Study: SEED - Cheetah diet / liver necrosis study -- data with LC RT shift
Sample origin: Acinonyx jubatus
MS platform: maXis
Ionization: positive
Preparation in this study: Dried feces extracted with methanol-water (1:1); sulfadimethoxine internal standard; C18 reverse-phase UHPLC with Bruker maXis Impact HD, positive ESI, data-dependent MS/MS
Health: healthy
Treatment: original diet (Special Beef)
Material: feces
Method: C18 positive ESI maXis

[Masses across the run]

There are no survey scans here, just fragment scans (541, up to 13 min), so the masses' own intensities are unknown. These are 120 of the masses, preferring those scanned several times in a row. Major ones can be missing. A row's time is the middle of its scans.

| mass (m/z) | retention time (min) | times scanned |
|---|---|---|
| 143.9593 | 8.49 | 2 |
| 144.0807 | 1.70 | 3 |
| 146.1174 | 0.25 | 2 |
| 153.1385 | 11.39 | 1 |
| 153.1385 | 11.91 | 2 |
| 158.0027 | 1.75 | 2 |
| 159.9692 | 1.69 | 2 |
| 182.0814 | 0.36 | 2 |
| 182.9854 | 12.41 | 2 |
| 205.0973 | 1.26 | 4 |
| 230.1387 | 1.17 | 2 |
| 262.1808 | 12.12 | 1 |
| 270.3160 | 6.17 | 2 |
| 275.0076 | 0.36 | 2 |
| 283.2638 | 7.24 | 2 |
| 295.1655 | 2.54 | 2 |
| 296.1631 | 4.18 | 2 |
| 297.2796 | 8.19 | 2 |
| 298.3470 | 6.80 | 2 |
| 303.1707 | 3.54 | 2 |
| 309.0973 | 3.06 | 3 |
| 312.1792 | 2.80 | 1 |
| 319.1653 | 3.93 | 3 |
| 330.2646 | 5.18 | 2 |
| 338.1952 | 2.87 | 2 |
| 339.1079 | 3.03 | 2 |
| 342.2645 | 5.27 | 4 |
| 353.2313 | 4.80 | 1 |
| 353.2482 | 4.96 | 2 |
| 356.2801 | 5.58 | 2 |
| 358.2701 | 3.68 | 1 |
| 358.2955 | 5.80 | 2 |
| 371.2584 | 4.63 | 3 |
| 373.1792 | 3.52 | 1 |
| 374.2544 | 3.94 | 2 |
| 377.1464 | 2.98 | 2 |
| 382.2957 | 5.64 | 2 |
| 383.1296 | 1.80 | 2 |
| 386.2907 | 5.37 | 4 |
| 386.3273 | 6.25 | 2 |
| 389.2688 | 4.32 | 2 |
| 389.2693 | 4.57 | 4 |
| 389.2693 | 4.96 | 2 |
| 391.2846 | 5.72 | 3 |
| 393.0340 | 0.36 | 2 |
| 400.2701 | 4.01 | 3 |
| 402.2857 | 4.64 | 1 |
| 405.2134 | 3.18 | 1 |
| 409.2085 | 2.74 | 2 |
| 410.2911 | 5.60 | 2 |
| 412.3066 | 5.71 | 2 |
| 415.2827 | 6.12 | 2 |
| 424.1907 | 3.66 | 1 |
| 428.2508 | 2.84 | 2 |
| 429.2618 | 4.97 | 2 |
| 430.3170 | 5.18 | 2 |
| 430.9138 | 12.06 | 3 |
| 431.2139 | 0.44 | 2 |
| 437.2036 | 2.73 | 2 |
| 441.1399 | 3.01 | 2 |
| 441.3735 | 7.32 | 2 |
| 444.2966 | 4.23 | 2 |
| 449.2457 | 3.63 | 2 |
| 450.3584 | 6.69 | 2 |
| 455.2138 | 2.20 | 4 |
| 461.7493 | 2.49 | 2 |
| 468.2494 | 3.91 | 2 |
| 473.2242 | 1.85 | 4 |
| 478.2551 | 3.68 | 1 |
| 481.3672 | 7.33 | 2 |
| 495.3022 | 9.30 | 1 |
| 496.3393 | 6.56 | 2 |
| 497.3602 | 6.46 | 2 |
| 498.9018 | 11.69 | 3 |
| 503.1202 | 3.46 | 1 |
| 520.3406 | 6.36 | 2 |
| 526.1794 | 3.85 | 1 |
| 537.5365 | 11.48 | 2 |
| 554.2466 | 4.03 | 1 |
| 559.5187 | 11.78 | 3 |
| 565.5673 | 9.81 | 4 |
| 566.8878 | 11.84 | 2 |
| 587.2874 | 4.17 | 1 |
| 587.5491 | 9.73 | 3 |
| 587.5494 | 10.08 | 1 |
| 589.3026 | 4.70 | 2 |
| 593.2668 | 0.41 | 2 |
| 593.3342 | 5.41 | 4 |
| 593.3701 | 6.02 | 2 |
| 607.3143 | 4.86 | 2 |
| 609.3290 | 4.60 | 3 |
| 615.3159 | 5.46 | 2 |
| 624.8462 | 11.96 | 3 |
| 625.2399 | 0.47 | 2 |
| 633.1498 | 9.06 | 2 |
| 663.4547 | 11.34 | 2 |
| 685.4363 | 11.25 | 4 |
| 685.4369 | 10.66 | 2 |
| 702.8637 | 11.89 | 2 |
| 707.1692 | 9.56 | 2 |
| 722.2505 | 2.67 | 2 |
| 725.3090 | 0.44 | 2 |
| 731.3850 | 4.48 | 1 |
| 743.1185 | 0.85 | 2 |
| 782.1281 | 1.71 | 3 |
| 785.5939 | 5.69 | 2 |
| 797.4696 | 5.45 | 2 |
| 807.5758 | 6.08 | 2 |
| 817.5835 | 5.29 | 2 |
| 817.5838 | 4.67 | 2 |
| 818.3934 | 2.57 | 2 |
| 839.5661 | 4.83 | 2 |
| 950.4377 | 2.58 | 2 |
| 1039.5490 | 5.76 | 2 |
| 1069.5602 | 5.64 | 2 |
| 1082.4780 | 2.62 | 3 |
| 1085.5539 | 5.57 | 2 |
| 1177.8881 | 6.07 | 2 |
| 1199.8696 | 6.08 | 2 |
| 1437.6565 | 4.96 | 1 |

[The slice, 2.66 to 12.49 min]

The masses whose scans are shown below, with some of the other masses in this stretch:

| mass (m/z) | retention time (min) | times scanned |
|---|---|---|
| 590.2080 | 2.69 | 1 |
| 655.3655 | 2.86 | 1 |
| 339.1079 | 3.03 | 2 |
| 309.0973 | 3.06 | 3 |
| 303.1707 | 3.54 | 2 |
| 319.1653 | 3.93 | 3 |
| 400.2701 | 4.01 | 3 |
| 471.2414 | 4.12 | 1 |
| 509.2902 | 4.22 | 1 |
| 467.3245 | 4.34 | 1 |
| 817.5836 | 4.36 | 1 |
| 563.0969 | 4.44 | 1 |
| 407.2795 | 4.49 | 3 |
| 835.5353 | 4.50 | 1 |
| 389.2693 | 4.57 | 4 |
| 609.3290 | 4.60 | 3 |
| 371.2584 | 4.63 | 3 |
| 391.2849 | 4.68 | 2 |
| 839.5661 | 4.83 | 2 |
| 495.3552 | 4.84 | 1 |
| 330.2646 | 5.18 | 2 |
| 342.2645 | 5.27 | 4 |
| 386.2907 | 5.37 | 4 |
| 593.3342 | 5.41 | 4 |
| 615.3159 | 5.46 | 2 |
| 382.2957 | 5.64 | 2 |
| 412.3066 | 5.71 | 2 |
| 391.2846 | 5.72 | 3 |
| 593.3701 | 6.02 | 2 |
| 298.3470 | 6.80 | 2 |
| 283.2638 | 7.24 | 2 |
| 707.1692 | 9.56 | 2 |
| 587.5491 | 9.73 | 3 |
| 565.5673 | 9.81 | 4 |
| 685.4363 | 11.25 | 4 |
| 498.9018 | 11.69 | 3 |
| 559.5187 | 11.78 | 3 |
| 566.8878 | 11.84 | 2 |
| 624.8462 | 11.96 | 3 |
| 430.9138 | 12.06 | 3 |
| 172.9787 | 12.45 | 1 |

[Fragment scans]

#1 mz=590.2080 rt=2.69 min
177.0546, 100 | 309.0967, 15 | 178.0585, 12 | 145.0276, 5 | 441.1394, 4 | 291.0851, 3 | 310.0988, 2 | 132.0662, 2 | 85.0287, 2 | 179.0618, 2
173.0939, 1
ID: Formula: undetermined. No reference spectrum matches.

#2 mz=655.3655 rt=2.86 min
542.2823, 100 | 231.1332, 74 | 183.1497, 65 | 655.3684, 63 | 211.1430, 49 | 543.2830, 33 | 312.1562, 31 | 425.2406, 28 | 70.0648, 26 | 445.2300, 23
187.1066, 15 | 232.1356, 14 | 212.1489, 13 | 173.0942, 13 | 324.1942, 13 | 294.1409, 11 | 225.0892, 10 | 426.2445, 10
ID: By mass alone: 70.0648 C4H8N+. Formula: undetermined. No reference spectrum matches.

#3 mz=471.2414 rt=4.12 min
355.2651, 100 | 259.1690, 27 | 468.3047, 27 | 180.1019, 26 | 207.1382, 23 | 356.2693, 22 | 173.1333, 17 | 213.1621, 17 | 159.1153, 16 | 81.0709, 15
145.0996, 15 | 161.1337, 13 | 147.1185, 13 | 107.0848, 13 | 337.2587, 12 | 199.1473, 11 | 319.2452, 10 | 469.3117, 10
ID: Composition C24H39O7S+; not identified further.

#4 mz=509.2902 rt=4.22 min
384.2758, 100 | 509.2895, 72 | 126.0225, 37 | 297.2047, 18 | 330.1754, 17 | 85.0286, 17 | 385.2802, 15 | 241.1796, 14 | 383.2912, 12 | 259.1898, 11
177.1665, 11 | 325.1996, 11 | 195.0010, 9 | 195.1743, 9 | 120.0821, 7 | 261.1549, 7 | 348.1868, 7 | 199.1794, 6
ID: C23H45N2O8S+; most likely C23H44N2O8S as [M+H]+. No structure assigned. Confidence 0.93. Likely class: Fatty Acyls.
Peaks: 509.2895 = precursor | 384.2758 = C21H38NO5+ | 383.2912 = C21H39N2O4+ | 259.1898 = C14H27O4+ | 241.1796 = C14H25O3+ | 195.1743 = C13H23O+ | 126.0225 = C2H8NO3S+ | 85.0286 = C4H5O2+
Chance of each structure for C23H44N2O8S [M+H]+: 0.22 C[N+](C)(C)CC(CC(=O)[O-])OC(=O)CCCCCCCCCCCCC(=O)NCCS(=O)(=O)O (in silico) | 0.78 something else

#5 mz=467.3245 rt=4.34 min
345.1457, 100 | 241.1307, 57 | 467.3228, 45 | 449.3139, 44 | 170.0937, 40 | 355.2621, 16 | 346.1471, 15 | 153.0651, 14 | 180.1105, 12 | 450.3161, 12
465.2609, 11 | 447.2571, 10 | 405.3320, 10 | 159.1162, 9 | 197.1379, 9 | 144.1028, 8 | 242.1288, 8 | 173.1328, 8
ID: Losses from the precursor: H2O to 449.3139. By mass alone: 173.1328 C13H17+. Formula: undetermined. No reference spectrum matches.

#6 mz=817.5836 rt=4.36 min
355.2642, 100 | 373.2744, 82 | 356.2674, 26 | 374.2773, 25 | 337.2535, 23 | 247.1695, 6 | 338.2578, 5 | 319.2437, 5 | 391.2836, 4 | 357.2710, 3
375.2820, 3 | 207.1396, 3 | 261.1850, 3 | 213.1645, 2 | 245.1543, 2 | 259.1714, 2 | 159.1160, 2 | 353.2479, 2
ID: Composition C48H81O10+; not identified further. Confidence 1.00. Likely class: Steroids and steroid derivatives.
Peaks: 373.2744 = C24H37O3+ | 355.2642 = C24H35O2+ | 337.2535 = C24H33O+ | 247.1695 = C16H23O2+

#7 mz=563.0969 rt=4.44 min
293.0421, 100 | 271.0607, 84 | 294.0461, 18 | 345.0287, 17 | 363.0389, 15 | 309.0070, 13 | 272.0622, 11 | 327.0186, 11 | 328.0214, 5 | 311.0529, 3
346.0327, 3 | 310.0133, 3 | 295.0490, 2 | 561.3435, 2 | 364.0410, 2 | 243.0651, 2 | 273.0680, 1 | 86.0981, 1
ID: Composition C30H20NaO10+; not identified further. Confidence 0.99. Likely class: Isoflavonoids.
Peaks: 293.0421 = C15H10NaO5+ | 271.0607 = C15H11O5+

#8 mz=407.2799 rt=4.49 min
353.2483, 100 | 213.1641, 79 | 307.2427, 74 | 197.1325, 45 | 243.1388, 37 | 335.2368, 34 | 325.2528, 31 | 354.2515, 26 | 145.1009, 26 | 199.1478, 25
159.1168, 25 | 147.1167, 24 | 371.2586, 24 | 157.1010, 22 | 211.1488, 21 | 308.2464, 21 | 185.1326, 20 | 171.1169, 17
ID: C24H38O5, seen as [M+H]+. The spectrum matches 3-alpha-7-beta-12-keto, CC(CCC(=O)O)C1CCC2C3C(O)CC4CC(O)CCC4(C)C3CC(=O)C12C (MSI level 2). Class: Lipids and lipid-like molecules / Steroids and steroid derivatives.
Peaks: 371.2586 = C24H35O3+ loss of 2 H2O | 353.2483 = C24H33O2+ loss of 3 H2O | 335.2368 = C24H31O+ | 325.2528 = C23H33O+ | 307.2427 = C23H31+ | 213.1641 = C16H21+ | 211.1488 = C16H19+ | 199.1478 = C15H19+ | 197.1325 = C15H17+ | 185.1326 = C14H17+ | 171.1169 = C13H15+ | 159.1168 = C12H15+ | 157.1010 = C12H13+ | 147.1167 = C11H15+ | 145.1009 = C11H13+

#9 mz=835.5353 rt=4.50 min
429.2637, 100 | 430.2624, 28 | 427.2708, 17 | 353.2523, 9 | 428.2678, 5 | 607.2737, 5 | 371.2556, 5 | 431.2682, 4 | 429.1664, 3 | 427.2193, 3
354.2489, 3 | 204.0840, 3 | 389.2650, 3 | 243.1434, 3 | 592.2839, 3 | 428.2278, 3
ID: Comes out with scan 8, and together they fit one molecule, C24H38O5, as [M+H]+ there and [2M+Na]+ here. That would make the ion C48H76NaO10+.
Peaks: 429.2637 = C26H37O5+ | 371.2556 = C22H36NaO3+

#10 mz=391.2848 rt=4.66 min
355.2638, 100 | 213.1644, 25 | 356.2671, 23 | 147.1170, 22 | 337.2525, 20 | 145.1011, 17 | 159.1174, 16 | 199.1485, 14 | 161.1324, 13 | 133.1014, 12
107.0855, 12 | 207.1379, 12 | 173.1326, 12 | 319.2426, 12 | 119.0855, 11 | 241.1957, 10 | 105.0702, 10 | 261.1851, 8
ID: Composition C24H39O4+; not identified further. Confidence 1.00. Likely class: Steroids and steroid derivatives. May be an in-source fragment.
Peaks: 355.2638 = C24H35O2+ loss of 2 H2O | 337.2525 = C24H33O+ loss of 3 H2O | 319.2426 = C24H31+ | 261.1851 = C17H25O2+ | 241.1957 = C18H25+ | 213.1644 = C16H21+ | 207.1379 = C13H19O2+ | 199.1485 = C15H19+ | 173.1326 = C13H17+ | 161.1324 = C12H17+ | 159.1174 = C12H15+ | 147.1170 = C11H15+ | 145.1011 = C11H13+ | 133.1014 = C10H13+ | 119.0855 = C9H11+ | 107.0855 = C8H11+ | 105.0702 = C8H9+

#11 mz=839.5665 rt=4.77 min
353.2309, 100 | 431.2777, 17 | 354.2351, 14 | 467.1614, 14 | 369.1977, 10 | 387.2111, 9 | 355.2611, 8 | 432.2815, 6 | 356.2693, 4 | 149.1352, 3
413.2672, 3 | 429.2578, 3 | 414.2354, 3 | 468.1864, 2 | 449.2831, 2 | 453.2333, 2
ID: Composition C48H80NaO10+; not identified further. Confidence 0.93.
Peaks: 431.2777 = C24H40NaO5+ | 387.2111 = C30H27+ | 355.2611 = C22H36NaO2+ | 353.2309 = C18H34NaO5+
Chance of each structure for C24H40O5 [2M+Na]+: 0.17 cholic acid, CC(CCC(=O)O)C1CCC2C3C(O)CC4CC(O)CCC4(C)C3CC(O)C12C | 0.05 avicholic acid, CC(CCC(=O)O)C1C(O)CC2C3C(O)CC4CC(O)CCC4(C)C3CCC21C | 0.04 6a,12a-Dihydroxylithocholic acid, CC(CCC(=O)O)C1CCC2C3CC(O)C4CC(O)CCC4(C)C3CC(O)C12C | 0.03 beta-Phocaecholate, CC(CC(O)C(=O)O)C1CCC2C3C(O)CC4CC(O)CCC4(C)C3CCC12C | 0.71 something else

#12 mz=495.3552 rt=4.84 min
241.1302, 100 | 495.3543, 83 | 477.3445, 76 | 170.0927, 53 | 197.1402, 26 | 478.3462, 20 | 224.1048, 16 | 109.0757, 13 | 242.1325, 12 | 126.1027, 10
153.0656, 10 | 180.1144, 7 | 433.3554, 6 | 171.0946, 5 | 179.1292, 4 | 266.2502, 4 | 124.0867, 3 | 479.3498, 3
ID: C26H47N4O5+; most likely C26H46N4O5 as [M+H]+. No structure assigned. Confidence 0.97.
Peaks: 495.3543 = precursor | 477.3445 = C26H45N4O4+ loss of H2O | 433.3554 = C25H45N4O2+ loss of CH2O3 | 241.1302 = C10H17N4O3+ | 224.1048 = C12H16O4+• | 197.1402 = C9H17N4O+ | 170.0927 = C7H12N3O2+ | 153.0656 = C7H9N2O2+ | 126.1027 = C6H12N3+ | 109.0757 = C6H9N2+
Chance of each structure for C26H46N4O5 [M+H]+: 0.06 CCCCCCCCCCCCCC(O)CC(=O)NCCC(=O)NC(Cc1cncn1C)C(=O)O (in silico) | 0.04 Cn1cncc1CC(NC(=O)CCNC(=O)CCCCCCCCCCCCCCCO)C(=O)O (in silico) | 0.90 something else

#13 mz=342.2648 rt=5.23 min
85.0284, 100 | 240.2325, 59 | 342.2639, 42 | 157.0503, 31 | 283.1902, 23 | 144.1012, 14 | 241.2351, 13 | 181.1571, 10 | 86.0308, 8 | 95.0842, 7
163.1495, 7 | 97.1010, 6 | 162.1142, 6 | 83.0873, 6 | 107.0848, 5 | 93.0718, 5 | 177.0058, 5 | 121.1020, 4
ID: CAR 12:1, C19H35NO4, [M+H]+; acylcarnitine by its class-specific fragments.
Peaks: 342.2639 = precursor | 283.1902 = C16H27O4+ loss of C3H9N | 240.2325 = C15H30NO+ | 157.0503 = C7H9O4+ | 144.1012 = C7H14NO2+ | 121.1020 = C9H13+ | 107.0848 = C8H11+ | 97.1010 = C7H13+ | 85.0284 = C4H5O2+

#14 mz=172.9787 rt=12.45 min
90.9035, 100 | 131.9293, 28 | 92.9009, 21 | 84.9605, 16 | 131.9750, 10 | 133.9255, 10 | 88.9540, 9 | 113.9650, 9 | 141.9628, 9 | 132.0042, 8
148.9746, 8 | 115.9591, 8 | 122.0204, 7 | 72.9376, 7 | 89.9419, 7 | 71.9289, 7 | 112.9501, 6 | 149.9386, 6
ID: Likely inorganic or metal-containing ion. Confidence 0.65.

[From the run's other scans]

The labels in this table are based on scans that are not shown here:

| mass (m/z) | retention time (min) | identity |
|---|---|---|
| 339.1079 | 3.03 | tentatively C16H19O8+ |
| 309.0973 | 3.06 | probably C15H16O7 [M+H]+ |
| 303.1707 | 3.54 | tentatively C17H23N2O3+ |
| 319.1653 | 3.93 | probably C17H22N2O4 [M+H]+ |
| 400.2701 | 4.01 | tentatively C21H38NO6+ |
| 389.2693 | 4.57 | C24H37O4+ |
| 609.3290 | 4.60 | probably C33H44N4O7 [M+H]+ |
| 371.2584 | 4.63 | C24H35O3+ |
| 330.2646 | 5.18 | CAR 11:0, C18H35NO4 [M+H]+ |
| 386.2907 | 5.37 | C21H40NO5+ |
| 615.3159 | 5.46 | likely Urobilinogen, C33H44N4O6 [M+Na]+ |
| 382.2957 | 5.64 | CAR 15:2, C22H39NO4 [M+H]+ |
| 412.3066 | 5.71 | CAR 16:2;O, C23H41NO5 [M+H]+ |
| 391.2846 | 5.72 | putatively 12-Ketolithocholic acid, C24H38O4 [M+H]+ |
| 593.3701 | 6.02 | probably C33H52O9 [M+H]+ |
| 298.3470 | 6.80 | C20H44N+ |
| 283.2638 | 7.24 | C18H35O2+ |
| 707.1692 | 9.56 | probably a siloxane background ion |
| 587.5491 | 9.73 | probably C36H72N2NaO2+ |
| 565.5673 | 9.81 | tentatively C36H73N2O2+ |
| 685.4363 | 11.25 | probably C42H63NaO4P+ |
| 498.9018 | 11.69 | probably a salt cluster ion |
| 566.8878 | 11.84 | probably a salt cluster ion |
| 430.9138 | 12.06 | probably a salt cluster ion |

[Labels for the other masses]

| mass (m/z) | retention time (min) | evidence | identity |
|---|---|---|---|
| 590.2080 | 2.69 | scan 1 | unknown |
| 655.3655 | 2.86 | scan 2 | unknown |
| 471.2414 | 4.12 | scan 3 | probably C24H39O7S+ |
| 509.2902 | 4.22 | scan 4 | probably C23H44N2O8S [M+H]+ |
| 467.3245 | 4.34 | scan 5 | unknown |
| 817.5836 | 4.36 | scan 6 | C48H81O10+ |
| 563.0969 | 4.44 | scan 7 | C30H20NaO10+ |
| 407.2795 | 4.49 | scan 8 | putatively 3-alpha-7-beta-12-keto, C24H38O5 [M+H]+ |
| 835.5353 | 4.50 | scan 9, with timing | probably [2M+Na]+ of the molecule that gives 407.2795 (putatively 3-alpha-7-beta-12-keto) |
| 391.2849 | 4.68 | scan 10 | C24H39O4+ |
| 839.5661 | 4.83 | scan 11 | C48H80NaO10+ |
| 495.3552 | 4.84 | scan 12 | probably C26H46N4O5 [M+H]+ |
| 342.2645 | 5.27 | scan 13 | CAR 12:1, C19H35NO4 [M+H]+ |
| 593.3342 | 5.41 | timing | probably [M+H]+ of the molecule that gives 615.3159 (likely Urobilinogen) |
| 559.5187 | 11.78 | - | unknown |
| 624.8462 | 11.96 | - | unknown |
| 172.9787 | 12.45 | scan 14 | probably an inorganic or metal-containing ion |

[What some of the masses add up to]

- At 4.49 min, 2 masses probably come from one molecule, putatively 3-alpha-7-beta-12-keto (C24H38O5): 407.2795 [M+H]+ and 835.5353 [2M+Na]+.
- At 5.46 min, 2 masses probably come from one molecule, likely Urobilinogen (C33H44N4O6): 615.3159 [M+Na]+ and 593.3342 [M+H]+.